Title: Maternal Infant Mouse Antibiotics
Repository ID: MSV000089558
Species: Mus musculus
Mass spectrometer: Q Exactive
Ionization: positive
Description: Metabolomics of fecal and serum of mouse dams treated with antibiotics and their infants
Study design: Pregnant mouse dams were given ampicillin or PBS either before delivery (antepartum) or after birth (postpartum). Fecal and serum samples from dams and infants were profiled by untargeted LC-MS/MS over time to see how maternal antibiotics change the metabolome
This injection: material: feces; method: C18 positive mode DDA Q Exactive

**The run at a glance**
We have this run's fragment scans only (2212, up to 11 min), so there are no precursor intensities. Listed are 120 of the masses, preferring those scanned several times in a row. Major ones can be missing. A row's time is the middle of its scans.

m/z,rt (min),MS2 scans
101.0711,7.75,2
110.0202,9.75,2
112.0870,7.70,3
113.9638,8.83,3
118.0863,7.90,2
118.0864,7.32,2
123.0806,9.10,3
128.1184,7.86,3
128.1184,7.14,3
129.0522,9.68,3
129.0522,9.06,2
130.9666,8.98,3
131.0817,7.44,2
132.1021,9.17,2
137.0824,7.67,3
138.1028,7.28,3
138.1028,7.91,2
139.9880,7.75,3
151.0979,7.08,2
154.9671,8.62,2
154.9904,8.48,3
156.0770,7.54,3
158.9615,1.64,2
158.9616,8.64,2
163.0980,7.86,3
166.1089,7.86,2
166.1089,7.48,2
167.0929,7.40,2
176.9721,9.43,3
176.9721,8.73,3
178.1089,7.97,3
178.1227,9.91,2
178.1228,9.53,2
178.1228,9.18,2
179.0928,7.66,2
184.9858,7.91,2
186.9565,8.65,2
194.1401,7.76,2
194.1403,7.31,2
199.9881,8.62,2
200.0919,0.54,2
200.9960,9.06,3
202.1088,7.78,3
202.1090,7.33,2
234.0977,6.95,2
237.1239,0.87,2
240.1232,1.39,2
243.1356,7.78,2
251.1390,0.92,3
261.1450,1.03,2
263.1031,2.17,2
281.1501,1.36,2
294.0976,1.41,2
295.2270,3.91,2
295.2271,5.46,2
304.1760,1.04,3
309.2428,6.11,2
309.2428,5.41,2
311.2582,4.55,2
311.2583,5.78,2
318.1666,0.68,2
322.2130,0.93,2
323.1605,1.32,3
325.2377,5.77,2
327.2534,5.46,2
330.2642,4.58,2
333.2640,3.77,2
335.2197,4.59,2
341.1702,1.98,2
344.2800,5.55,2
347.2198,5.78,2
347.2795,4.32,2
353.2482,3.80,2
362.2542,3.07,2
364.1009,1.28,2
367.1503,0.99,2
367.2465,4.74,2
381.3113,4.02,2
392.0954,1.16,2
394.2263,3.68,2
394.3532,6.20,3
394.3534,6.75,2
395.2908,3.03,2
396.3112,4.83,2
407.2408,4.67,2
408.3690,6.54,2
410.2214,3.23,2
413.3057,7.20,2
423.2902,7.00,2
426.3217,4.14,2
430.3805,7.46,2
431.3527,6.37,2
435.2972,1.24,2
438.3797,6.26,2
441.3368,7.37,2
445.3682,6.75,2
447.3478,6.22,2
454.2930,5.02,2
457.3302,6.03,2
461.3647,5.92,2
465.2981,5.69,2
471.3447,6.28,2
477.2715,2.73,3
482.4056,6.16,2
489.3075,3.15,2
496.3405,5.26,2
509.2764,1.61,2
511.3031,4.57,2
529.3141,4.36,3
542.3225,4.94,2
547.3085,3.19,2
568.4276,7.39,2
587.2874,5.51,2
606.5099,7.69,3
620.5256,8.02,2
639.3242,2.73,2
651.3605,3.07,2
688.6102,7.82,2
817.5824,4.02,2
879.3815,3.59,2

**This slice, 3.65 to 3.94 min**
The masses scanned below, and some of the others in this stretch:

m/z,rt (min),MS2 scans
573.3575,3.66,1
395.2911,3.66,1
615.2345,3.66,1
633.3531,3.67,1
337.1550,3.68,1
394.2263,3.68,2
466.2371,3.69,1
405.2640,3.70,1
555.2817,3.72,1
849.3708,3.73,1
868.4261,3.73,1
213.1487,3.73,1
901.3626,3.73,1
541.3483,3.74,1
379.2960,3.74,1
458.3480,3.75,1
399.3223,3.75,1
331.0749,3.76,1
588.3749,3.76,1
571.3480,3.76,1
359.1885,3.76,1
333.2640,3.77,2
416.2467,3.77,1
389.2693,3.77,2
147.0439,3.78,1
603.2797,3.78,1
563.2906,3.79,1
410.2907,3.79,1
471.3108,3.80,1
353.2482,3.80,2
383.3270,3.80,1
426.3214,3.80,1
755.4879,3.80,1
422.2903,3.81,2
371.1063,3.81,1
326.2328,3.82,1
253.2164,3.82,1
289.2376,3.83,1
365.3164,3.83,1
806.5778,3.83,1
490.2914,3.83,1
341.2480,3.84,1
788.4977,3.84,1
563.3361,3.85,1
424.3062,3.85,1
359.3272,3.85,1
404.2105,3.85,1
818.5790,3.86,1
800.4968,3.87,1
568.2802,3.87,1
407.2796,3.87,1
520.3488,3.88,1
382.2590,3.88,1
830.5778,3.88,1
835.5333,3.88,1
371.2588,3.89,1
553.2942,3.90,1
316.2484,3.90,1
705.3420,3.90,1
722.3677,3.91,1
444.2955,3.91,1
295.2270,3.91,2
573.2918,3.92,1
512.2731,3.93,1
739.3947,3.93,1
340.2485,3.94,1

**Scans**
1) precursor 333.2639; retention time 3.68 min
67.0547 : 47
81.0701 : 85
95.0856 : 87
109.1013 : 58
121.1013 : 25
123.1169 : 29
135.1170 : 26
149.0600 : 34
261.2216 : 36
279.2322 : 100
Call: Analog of 13,14-dihydro Prostaglandin F1-alpha (CCCCCC(O)CCC1C(O)CC(O)C1CCCCCCC(=O)O); mass difference -26.0157, -C2H2. Formula C18H36O5, [M+H]+. Likely change: C2H2 fewer. The link is tentative.
Fragment ions:
- 67.0547 C5H7+
- 81.0701 C6H9+
- 95.0856 C7H11+
- 109.1013 C8H13+
- 123.1169 C9H15+
- 135.1170 C10H15+
- 261.2216 C18H29O+
- 279.2322 C18H31O2+ loss of 3 H2O

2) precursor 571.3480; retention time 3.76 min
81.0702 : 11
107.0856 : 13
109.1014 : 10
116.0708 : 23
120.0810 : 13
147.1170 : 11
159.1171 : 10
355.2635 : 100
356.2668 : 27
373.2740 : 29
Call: Small ions: 159.1171 C12H15+, 147.1170 C11H15+, 120.0810 C8H10N+, 116.0708 C5H10NO2+, 109.1014 C8H13+, 107.0856 C8H11+, 81.0702 C6H9+. Formula: undetermined. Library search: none.

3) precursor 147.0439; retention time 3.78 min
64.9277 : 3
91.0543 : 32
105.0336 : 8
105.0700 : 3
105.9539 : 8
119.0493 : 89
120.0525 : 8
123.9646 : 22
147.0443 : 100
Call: Composition C9H7O2+; not identified further. Estimated probability 1.00.
Fragment ions:
- 91.0543 C7H7+ loss of C2O2
- 105.0336 C7H5O+ loss of C2H2O
- 119.0493 C8H7O+ loss of CO
- 147.0443 precursor

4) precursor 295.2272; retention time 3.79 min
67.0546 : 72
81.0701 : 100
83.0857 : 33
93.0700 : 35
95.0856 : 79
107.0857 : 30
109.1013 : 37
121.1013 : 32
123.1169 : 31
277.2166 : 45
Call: Composition C18H31O3+; not identified further. Estimated probability 1.00.
Fragment ions:
- 67.0546 C5H7+
- 81.0701 C6H9+
- 83.0857 C6H11+
- 93.0700 C7H9+
- 95.0856 C7H11+
- 107.0857 C8H11+
- 109.1013 C8H13+
- 123.1169 C9H15+
- 277.2166 C18H29O2+ loss of H2O

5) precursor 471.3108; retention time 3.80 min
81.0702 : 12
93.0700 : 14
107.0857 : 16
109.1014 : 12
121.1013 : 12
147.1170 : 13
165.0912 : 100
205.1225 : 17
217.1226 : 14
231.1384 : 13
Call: Composition C29H43O5+; not identified further. Estimated probability 0.99.
Fragment ions:
- 81.0702 C6H9+
- 93.0700 C7H9+
- 107.0857 C8H11+
- 109.1014 C8H13+
- 147.1170 C11H15+
- 165.0912 C10H13O2+
- 205.1225 C13H17O2+
- 217.1226 C14H17O2+
- 231.1384 C15H19O2+

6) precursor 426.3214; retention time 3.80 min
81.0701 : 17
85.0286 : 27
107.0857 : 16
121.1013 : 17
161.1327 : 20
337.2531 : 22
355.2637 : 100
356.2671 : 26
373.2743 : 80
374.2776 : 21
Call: Composition C24H44NO5+; not identified further. Estimated probability 1.00. Class: Steroids and steroid derivatives.
Fragment ions:
- 81.0701 C6H9+
- 85.0286 C4H5O2+
- 107.0857 C8H11+
- 161.1327 C12H17+
- 337.2531 C24H33O+
- 355.2637 C24H35O2+
- 373.2743 C24H37O3+ loss of 2 H2O + NH3

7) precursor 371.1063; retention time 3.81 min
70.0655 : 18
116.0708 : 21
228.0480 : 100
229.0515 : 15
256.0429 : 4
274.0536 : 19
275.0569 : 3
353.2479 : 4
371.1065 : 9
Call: Composition C19H19N2O4S+; not identified further. Estimated probability 0.97. Class: Carboxylic acids and derivatives.
Fragment ions:
- 70.0655 C4H8N+
- 116.0708 C5H10NO2+
- 228.0480 C13H10NOS+
- 256.0429 C14H10NO2S+
- 274.0536 C14H12NO3S+ loss of C5H7NO
- 371.1065 precursor

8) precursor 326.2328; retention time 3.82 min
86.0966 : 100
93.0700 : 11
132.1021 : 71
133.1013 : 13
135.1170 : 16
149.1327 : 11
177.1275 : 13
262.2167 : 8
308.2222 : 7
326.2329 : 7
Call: Ion C18H32NO4+, likely [M+H]+ of C18H31NO4; structure open. Estimated probability 0.70. Class: Carboxylic acids and derivatives.
Fragment ions:
- 86.0966 C5H12N+
- 93.0700 C7H9+
- 132.1021 C6H14NO2+
- 133.1013 C10H13+
- 135.1170 C10H15+
- 149.1327 C11H17+
- 177.1275 C12H17O+
- 262.2167 C17H28NO+ loss of CH2O2 + H2O
- 308.2222 C18H30NO3+ loss of H2O
- 326.2329 precursor
Chance of each structure for C18H31NO4 [M+H]+:
- N-<9,10-dihydrojasmonoyl>-(S)-isoleucine, CCCCCC1C(=O)CCC1CC(=O)NC(C(=O)O)C(C)CC: 0.21
- not listed: 0.79

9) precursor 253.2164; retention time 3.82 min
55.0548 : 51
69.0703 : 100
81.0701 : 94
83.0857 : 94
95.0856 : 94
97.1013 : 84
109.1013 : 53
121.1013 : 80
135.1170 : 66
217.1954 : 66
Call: Composition C16H29O2+; not identified further. Estimated probability 1.00.
Fragment ions:
- 55.0548 C4H7+
- 69.0703 C5H9+
- 81.0701 C6H9+
- 83.0857 C6H11+
- 95.0856 C7H11+
- 97.1013 C7H13+
- 109.1013 C8H13+
- 135.1170 C10H15+
- 217.1954 C16H25+ loss of 2 H2O

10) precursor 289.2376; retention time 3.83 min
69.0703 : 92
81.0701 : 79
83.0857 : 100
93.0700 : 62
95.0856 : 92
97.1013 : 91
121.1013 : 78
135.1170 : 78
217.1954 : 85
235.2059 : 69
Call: Ion C16H33O4+, likely [M+H]+ of C16H32O4; structure open. Estimated probability 1.00. Class: Fatty Acyls.
Fragment ions:
- 69.0703 C5H9+
- 81.0701 C6H9+
- 83.0857 C6H11+
- 93.0700 C7H9+
- 95.0856 C7H11+
- 97.1013 C7H13+
- 135.1170 C10H15+
- 217.1954 C16H25+
- 235.2059 C16H27O+ loss of 3 H2O
Chance of each structure for C16H32O4 [M+H]+:
- 10,16-dihydroxyhexadecanoic acid, O=C(O)CCCCCCCCC(O)CCCCCCO: 0.13
- 9,16-dihydroxy-palmitic acid, O=C(O)CCCCCCCC(O)CCCCCCCO: 0.05
- 11,16-dihydroxyhexadecanoic acid, O=C(O)CCCCCCCCCC(O)CCCCCO: 0.03
- not listed: 0.79

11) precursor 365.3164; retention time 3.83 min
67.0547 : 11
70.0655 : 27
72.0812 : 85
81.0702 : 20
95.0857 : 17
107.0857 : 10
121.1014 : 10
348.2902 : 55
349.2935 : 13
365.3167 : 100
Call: Composition C22H41N2O2+; not identified further. Estimated probability 0.99.
Fragment ions:
- 67.0547 C5H7+
- 70.0655 C4H8N+
- 72.0812 C4H10N+
- 81.0702 C6H9+
- 95.0857 C7H11+
- 107.0857 C8H11+
- 348.2902 C22H38NO2+ loss of NH3
- 365.3167 precursor

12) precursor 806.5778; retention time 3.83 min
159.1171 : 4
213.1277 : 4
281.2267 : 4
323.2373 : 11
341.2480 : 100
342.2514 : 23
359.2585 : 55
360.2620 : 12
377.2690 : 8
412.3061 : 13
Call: Likely Norcholic acid, CC(CC(=O)O)C1CCC2C3C(O)CC4CC(O)CCC4(C)C3CC(O)C12C or a close isomer (C23H38O5, [2M+NH4]+). Another ion of the same compound would help confirm this. Estimated probability 0.72.
Fragment ions:
- 323.2373 C23H31O+
- 341.2480 C23H33O2+
- 359.2585 C23H35O3+
- 377.2690 C23H37O4+
- 412.3061 C23H42NO5+

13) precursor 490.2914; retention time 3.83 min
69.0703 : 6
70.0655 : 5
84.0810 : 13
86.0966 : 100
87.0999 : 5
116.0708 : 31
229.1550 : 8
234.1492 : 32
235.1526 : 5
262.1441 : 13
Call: Ion C26H40N3O6+, likely [M+H]+ of C26H39N3O6; structure open. Estimated probability 0.96.
Fragment ions:
- 69.0703 C5H9+
- 70.0655 C4H8N+
- 84.0810 C5H10N+
- 86.0966 C5H12N+
- 116.0708 C5H10NO2+
- 229.1550 C11H21N2O3+
- 234.1492 C14H20NO2+
- 262.1441 C15H20NO3+

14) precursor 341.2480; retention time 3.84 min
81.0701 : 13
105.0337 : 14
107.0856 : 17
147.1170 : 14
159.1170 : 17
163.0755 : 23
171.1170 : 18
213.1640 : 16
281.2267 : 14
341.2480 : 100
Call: Composition C23H33O2+; not identified further. Estimated probability 1.00. Class: Steroids and steroid derivatives.
Fragment ions:
- 81.0701 C6H9+
- 105.0337 C7H5O+
- 107.0856 C8H11+
- 147.1170 C11H15+
- 159.1170 C12H15+
- 163.0755 C10H11O2+
- 171.1170 C13H15+
- 213.1640 C16H21+
- 281.2267 C21H29+ loss of C2H4O2
- 341.2480 precursor
Chance of each structure for C23H36O4 [M+H-2H2O]+:
- Nor-3k, 7a-COOH, CC(CC(=O)O)C1CCC2C3C(O)CC4CC(=O)CCC4(C)C3CCC12C: 0.29
- CC(CC(=O)O)C1CCC2C3C=CC4CC(O)CCC4(C)C3CC(O)C12C: 0.05
- not listed: 0.66

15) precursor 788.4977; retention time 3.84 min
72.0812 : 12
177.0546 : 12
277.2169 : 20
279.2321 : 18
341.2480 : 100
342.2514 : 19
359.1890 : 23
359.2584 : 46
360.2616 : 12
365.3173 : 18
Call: Small ions: 72.0812 C4H10N+. Formula: undetermined. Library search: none.

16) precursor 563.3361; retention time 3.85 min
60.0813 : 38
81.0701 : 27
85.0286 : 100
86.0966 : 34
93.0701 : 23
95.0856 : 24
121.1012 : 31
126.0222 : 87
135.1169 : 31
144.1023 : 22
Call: Ion C27H51N2O8S+, likely [M+H]+ of C27H50N2O8S; structure open. Estimated probability 0.90.
Fragment ions:
- 60.0813 C3H10N+
- 81.0701 C6H9+
- 85.0286 C4H5O2+
- 86.0966 C5H12N+
- 93.0701 C7H9+
- 95.0856 C7H11+
- 126.0222 C2H8NO3S+
- 135.1169 C10H15+
- 144.1023 C7H14NO2+
Chance of each structure for C27H50N2O8S [M+H]+:
- C[N+](C)(C)CC(CC(=O)[O-])OC(=O)CCCCCCCC=CCCCCCCCC(=O)NCCS(=O)(=O)O (in silico): 0.19
- not listed: 0.81

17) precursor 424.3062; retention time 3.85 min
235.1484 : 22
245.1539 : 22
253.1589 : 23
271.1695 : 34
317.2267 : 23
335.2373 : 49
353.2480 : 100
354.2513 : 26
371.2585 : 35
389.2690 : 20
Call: Tentatively 7-Ketodeoxycholic acid, CC(CCC(=O)O)C1CCC2C3C(=O)CC4CC(O)CCC4(C)C3CC(O)C12C (C24H38O5, [M+NH4]+). Estimated probability 0.67. Class: Steroids and steroid derivatives.
Fragment ions:
- 335.2373 C24H31O+
- 353.2480 C24H33O2+
- 371.2585 C24H35O3+ loss of 2 H2O + NH3
- 389.2690 C24H37O4+ loss of H2O + NH3
Chance of each structure for C24H38O5 [M+NH4]+:
- 7-Ketodeoxycholic acid, CC(CCC(=O)O)C1CCC2C3C(=O)CC4CC(O)CCC4(C)C3CC(O)C12C: 0.67
- not listed: 0.33

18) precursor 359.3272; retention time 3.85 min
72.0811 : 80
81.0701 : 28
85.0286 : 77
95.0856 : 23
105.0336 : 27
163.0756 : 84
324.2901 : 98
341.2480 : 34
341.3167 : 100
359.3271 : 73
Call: Ion C20H43N2O3+, likely [M+H]+ of C20H42N2O3; structure open. Estimated probability 0.84.
Fragment ions:
- 72.0811 C4H10N+
- 81.0701 C6H9+
- 85.0286 C4H5O2+
- 95.0856 C7H11+
- 105.0336 C7H5O+
- 324.2901 C20H38NO2+ loss of H2O + NH3
- 341.3167 C20H41N2O2+ loss of H2O
- 359.3271 precursor
Chance of each structure for C20H42N2O3 [M+H]+:
- NCCCCNC(=O)CCCCCCCCC(O)CCCCCCO (in silico): 0.06
- NCCCCNC(=O)CCCCCCCC(O)CCCCCCCO (in silico): 0.05
- not listed: 0.89

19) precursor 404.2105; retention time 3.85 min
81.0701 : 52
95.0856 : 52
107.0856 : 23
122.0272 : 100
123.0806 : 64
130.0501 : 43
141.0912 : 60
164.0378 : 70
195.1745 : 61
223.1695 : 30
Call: Ion C19H34NO6S+, likely [M+H]+ of C19H33NO6S; structure open. Estimated probability 0.82. Class: Carboxylic acids and derivatives.
Fragment ions:
- 81.0701 C6H9+
- 95.0856 C7H11+
- 107.0856 C8H11+
- 122.0272 C3H8NO2S+
- 123.0806 C8H11O+
- 130.0501 C5H8NO3+
- 141.0912 C8H13O2+
- 164.0378 C5H10NO3S+
- 195.1745 C13H23O+
- 223.1695 C14H23O2+

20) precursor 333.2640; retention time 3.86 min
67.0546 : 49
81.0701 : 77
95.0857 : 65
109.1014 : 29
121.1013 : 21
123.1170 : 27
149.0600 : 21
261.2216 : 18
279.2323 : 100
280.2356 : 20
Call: Ion C18H37O5+, likely [M+H]+ of C18H36O5; structure open. Estimated probability 0.98. Class: Fatty Acyls.
Fragment ions:
- 67.0546 C5H7+
- 81.0701 C6H9+
- 95.0857 C7H11+
- 109.1014 C8H13+
- 123.1170 C9H15+
- 261.2216 C18H29O+
- 279.2323 C18H31O2+ loss of 3 H2O
Chance of each structure for C18H36O5 [M+H]+:
- CCCCCC(O)C(O)CC(O)CCCCCCCCC(=O)O (in silico): 0.05
- 9,10,13-trihydroxystearic acid, CCCCCC(O)CCC(O)C(O)CCCCCCCC(=O)O: 0.04
- 9,12,13-trihydroxyoctadecanoic acid, CCCCCC(O)C(O)CCC(O)CCCCCCCC(=O)O (in silico): 0.03
- not listed: 0.88

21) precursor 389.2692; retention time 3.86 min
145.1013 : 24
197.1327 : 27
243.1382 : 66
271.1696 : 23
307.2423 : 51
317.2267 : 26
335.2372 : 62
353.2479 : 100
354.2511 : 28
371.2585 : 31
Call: Elutes with scan 17, and together they fit one molecule, C24H38O5, as [M+NH4]+ there and [M+H-H2O]+ here. So this ion is probably C24H37O4+.
Fragment ions:
- 145.1013 C11H13+
- 197.1327 C15H17+
- 243.1382 C16H19O2+
- 271.1696 C18H23O2+
- 307.2423 C23H31+
- 317.2267 C24H29+
- 335.2372 C24H31O+ loss of 3 H2O
- 353.2479 C24H33O2+ loss of 2 H2O
- 371.2585 C24H35O3+ loss of H2O

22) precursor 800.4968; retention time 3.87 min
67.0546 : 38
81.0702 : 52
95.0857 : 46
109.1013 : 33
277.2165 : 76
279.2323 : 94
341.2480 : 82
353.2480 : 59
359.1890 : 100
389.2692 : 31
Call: Small ions: 109.1013 C8H13+, 95.0857 C7H11+, 81.0702 C6H9+, 67.0546 C5H7+. Formula: undetermined. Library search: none.

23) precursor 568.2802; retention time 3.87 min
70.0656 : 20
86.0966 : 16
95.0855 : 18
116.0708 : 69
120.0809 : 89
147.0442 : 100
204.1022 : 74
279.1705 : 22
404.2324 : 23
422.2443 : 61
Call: Small ions: 120.0809 C8H10N+, 116.0708 C5H10NO2+, 95.0855 C7H11+, 86.0966 C5H12N+, 70.0656 C4H8N+. Formula: undetermined. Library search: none.

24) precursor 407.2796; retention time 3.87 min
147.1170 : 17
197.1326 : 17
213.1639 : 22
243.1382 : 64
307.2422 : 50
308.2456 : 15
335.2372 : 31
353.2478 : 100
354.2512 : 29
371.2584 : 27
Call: Appears at about the same time as scan 17, and together they fit one molecule, C24H38O5, as [M+NH4]+ there and [M+H]+ here. Going by this scan only: [M+H]+, C24H38O5, CC(CCC(=O)O)C1CCC2C3C(O)CC4CC(O)CCC4(C)C3CC(=O)C12C, 3-alpha-7-beta-12-keto [level 2] Isomers are not excluded. Belongs to Steroids and steroid derivatives.
Fragment ions:
- 147.1170 C11H15+
- 197.1326 C15H17+
- 213.1639 C16H21+
- 307.2422 C23H31+
- 335.2372 C24H31O+
- 353.2478 C24H33O2+ loss of 3 H2O
- 371.2584 C24H35O3+ loss of 2 H2O

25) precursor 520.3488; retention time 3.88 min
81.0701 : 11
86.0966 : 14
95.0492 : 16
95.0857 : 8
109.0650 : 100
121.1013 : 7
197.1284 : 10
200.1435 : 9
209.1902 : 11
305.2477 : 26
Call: Small ions: 109.0650 C7H9O+, 95.0857 C7H11+, 95.0492 C6H7O+, 86.0966 C5H12N+, 81.0701 C6H9+. Formula: undetermined. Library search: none.

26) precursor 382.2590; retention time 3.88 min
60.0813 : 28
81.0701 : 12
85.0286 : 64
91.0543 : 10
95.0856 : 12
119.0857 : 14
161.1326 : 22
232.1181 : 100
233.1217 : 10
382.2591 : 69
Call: CAR 14:3;O, C21H35NO5, [M+H]+; acylcarnitine by its class-specific fragments. Only the carbons, unsaturation and extra oxygens of the chain are known.
Fragment ions:
- 60.0813 C3H10N+
- 81.0701 C6H9+
- 85.0286 C4H5O2+
- 91.0543 C7H7+
- 95.0856 C7H11+
- 119.0857 C9H11+
- 161.1326 C12H17+
- 232.1181 C10H18NO5+
- 382.2591 precursor

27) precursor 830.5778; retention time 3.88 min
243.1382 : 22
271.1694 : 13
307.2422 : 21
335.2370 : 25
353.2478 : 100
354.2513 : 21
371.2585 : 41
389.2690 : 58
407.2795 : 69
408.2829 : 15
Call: Elutes with scan 24, and together they fit one molecule, C24H38O5, as [M+H]+ there and [2M+NH4]+ here. Going by this scan only: Likely 3-Dehydrocholic acid, CC(CCC(=O)O)C1CCC2C3C(O)CC4CC(=O)CCC4(C)C3CC(O)C12C or a close isomer (C24H38O5, [2M+NH4]+). Estimated probability 0.74. Class: Steroids and steroid derivatives. Another ion of the same compound would help confirm this.
Fragment ions:
- 243.1382 C16H19O2+
- 271.1694 C18H23O2+
- 307.2422 C23H31+
- 335.2370 C24H31O+
- 353.2478 C24H33O2+
- 371.2585 C24H35O3+
- 389.2690 C24H37O4+
- 407.2795 C24H39O5+

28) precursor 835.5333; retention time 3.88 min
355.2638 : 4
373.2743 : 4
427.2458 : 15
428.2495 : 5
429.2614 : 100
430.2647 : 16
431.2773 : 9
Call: Comes out with scan 24, and the two masses fit one molecule, C24H38O5, as [M+H]+ there and [2M+Na]+ here. That would make the ion C48H76NaO10+.
Fragment ions:
- 355.2638 C24H35O2+
- 373.2743 C24H37O3+
- 427.2458 C24H36NaO5+
- 429.2614 C24H38NaO5+
- 431.2773 C24H40NaO5+

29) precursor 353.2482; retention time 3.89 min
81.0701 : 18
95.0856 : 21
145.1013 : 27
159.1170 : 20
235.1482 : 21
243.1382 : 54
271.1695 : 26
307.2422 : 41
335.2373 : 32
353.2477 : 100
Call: Composition C24H33O2+; not identified further. Possibly formed in the source. Estimated probability 1.00.
Fragment ions:
- 81.0701 C6H9+
- 95.0856 C7H11+
- 145.1013 C11H13+
- 159.1170 C12H15+
- 235.1482 C18H19+
- 243.1382 C16H19O2+
- 271.1695 C18H23O2+ loss of C6H10
- 307.2422 C23H31+ loss of CH2O2
- 335.2373 C24H31O+ loss of H2O
- 353.2477 precursor

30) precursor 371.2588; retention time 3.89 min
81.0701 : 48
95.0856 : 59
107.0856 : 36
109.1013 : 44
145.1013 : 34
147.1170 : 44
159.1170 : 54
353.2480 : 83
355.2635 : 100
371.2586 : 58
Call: Comes out with scan 24, and together they fit one molecule, C24H38O5, as [M+H]+ there and [M+H-2H2O]+ here. From this scan alone: Losses from the precursor: H2O to 353.2480. Small ions: 159.1170 C12H15+, 147.1170 C11H15+, 145.1013 C11H13+, 109.1013 C8H13+, 107.0856 C8H11+, 95.0856 C7H11+, 81.0701 C6H9+. Formula: undetermined. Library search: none.

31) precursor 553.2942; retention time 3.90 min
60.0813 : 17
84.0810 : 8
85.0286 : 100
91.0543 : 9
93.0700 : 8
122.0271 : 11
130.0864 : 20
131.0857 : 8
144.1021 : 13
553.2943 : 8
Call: Small ions: 144.1021 C7H14NO2+, 131.0857 C10H11+, 130.0864 C6H12NO2+, 93.0700 C7H9+, 91.0543 C7H7+, 85.0286 C4H5O2+, 84.0810 C5H10N+, 60.0813 C3H10N+. Formula candidates: C28H45N2O7S+ 0.41. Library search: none.

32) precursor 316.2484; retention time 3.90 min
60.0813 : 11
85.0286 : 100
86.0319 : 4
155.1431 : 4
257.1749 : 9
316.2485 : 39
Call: Lipid CAR 10:0 (C17H33NO4, [M+H]+), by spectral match. Branching and the place of the chain on the backbone are not determined. Class: acylcarnitine.
Fragment ions:
- 60.0813 C3H10N+
- 85.0286 C4H5O2+
- 155.1431 C10H19O+
- 257.1749 C14H25O4+ loss of C3H9N
- 316.2485 precursor

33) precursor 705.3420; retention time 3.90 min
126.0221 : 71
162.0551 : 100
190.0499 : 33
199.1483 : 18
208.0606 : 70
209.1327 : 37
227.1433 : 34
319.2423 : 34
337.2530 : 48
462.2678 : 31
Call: Formula candidates: C36H53N2O10S+ 0.27. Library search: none.

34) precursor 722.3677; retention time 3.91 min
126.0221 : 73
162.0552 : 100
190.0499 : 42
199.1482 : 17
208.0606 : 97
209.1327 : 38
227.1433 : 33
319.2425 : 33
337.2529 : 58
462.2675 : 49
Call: Formula: undetermined. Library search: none.

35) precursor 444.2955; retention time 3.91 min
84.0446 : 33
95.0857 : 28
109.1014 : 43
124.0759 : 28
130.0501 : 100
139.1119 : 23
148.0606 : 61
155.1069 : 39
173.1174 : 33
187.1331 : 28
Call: Tentatively 2-(17-carboxyheptadecanoylamino)pentanedioic acid, O=C(O)CCCCCCCCCCCCCCCCC(=O)NC(CCC(=O)O)C(=O)O or a related isomer (C23H41NO7, [M+H]+). Estimated probability 0.51. Class: Carboxylic acids and derivatives. A better scan would help confirm this.
Fragment ions:
- 84.0446 C4H6NO+
- 95.0857 C7H11+
- 109.1014 C8H13+
- 124.0759 C7H10NO+
- 130.0501 C5H8NO3+
- 139.1119 C9H15O+
- 148.0606 C5H10NO4+
- 155.1069 C9H15O2+
- 173.1174 C9H17O3+
- 187.1331 C10H19O3+
Chance of each structure for C23H41NO7 [M+H]+:
- 2-(17-carboxyheptadecanoylamino)pentanedioic acid, O=C(O)CCCCCCCCCCCCCCCCC(=O)NC(CCC(=O)O)C(=O)O: 0.14
- O=C(O)CCC(NC(=O)CCCCCCCC1OC1CCCCCCCCO)C(=O)O (in silico): 0.04
- CCCCCCC(O)CC1OC1CCCCCCCC(=O)NC(CCC(=O)O)C(=O)O (in silico): 0.04
- not listed: 0.78

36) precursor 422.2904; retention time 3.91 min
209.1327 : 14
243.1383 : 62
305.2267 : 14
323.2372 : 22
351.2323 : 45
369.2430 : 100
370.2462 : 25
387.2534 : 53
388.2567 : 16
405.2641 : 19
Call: Tentatively 3a-7,12-diketo-cholanic-acid, CC(CCC(=O)O)C1CCC2C3C(=O)CC4CC(O)CCC4(C)C3CC(=O)C12C or a related isomer (C24H36O5, [M+NH4]+). Estimated probability 0.68.
Fragment ions:
- 209.1327 C16H17+
- 305.2267 C23H29+
- 323.2372 C23H31O+
- 351.2323 C24H31O2+
- 369.2430 C24H33O3+ loss of 2 H2O + NH3
- 387.2534 C24H35O4+ loss of H2O + NH3
- 405.2641 C24H37O5+ loss of NH3
Chance of each structure for C24H36O5 [M+NH4]+:
- 3a-7,12-diketo-cholanic-acid, CC(CCC(=O)O)C1CCC2C3C(=O)CC4CC(O)CCC4(C)C3CC(=O)C12C: 0.45
- not listed: 0.55

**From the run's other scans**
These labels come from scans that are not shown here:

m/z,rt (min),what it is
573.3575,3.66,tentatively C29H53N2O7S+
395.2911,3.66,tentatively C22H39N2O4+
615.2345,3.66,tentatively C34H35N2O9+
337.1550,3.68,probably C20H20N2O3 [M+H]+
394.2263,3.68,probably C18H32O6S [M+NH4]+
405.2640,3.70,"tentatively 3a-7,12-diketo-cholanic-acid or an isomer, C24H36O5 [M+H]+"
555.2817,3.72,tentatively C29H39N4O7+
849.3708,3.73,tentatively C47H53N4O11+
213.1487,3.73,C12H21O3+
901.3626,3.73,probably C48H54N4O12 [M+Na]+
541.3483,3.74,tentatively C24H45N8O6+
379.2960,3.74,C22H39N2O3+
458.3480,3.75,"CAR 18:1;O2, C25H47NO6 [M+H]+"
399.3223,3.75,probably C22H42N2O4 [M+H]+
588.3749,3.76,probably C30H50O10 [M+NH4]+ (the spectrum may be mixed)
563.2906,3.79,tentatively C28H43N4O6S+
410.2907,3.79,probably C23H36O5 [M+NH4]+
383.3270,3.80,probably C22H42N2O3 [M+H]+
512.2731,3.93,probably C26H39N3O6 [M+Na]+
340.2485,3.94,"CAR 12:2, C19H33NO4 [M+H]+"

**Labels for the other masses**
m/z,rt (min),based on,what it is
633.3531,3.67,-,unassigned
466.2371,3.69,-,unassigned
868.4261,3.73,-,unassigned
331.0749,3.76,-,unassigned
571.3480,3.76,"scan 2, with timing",probably [M+H]+ of the molecule that gives 588.3749 (C30H50O10)
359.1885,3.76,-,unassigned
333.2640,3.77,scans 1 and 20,probably C18H36O5 [M+H]+
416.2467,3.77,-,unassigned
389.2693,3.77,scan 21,C24H37O4+
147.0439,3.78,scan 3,C9H7O2+
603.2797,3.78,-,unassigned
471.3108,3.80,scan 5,C29H43O5+
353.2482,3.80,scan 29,C24H33O2+
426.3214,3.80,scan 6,C24H44NO5+
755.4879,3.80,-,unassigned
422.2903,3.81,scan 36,"tentatively 3a-7,12-diketo-cholanic-acid or an isomer, C24H36O5 [M+NH4]+"
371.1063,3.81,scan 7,C19H19N2O4S+
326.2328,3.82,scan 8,probably C18H31NO4 [M+H]+
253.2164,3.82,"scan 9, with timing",probably [M+H-2H2O]+ of the molecule that gives 289.2376 (C16H32O4)
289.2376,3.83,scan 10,probably C16H32O4 [M+H]+
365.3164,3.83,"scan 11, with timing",probably [M+H-H2O]+ of the molecule that gives 383.3270 (C22H42N2O3)
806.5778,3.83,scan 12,"likely Norcholic acid or an isomer, C23H38O5 [2M+NH4]+"
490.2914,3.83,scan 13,probably C26H39N3O6 [M+H]+
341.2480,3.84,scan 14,C23H33O2+
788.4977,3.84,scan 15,unassigned
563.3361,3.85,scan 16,probably C27H50N2O8S [M+H]+
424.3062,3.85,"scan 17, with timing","tentatively 7-Ketodeoxycholic acid, C24H38O5 [M+NH4]+, though it may just be [M+NH4]+ of the molecule that gives 407.2796 (putatively 3-alpha-7-beta-12-keto)"
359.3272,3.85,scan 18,probably C20H42N2O3 [M+H]+
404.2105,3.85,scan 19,probably C19H33NO6S [M+H]+
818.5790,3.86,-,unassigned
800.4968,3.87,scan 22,unassigned
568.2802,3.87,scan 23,unassigned
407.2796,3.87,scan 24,"putatively 3-alpha-7-beta-12-keto, C24H38O5 [M+H]+"
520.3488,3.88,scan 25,unassigned
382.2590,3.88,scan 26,"CAR 14:3;O, C21H35NO5 [M+H]+"
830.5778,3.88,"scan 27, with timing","likely 3-Dehydrocholic acid or an isomer, C24H38O5 [2M+NH4]+, though it may just be [2M+NH4]+ of the molecule that gives 407.2796 (putatively 3-alpha-7-beta-12-keto)"
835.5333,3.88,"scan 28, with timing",probably [2M+Na]+ of the molecule that gives 407.2796 (putatively 3-alpha-7-beta-12-keto)
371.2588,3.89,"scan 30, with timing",probably [M+H-2H2O]+ of the molecule that gives 407.2796 (putatively 3-alpha-7-beta-12-keto)
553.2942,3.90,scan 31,unassigned
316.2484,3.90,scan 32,"putatively CAR 10:0, C17H33NO4 [M+H]+"
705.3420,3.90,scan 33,unassigned
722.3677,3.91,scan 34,unassigned
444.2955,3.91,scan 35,"tentatively 2-(17-carboxyheptadecanoylamino)pentanedioic acid or an isomer, C23H41NO7 [M+H]+"
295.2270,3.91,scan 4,C18H31O3+
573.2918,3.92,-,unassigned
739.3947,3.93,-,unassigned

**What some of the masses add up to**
- At 3.76 min, 2 masses probably come from one molecule, C30H50O10: 588.3749 [M+NH4]+ and 571.3480 [M+H]+.
- At 3.80 min, 2 masses probably come from one molecule, C22H42N2O3: 383.3270 [M+H]+ and 365.3164 [M+H-H2O]+.
- At 3.83 min, 2 masses probably come from one molecule, C16H32O4: 289.2376 [M+H]+ and 253.2164 [M+H-2H2O]+.
- At 3.87 min, 3 masses probably come from one molecule, putatively 3-alpha-7-beta-12-keto (C24H38O5): 407.2796 [M+H]+, 371.2588 [M+H-2H2O]+ and 835.5333 [2M+Na]+.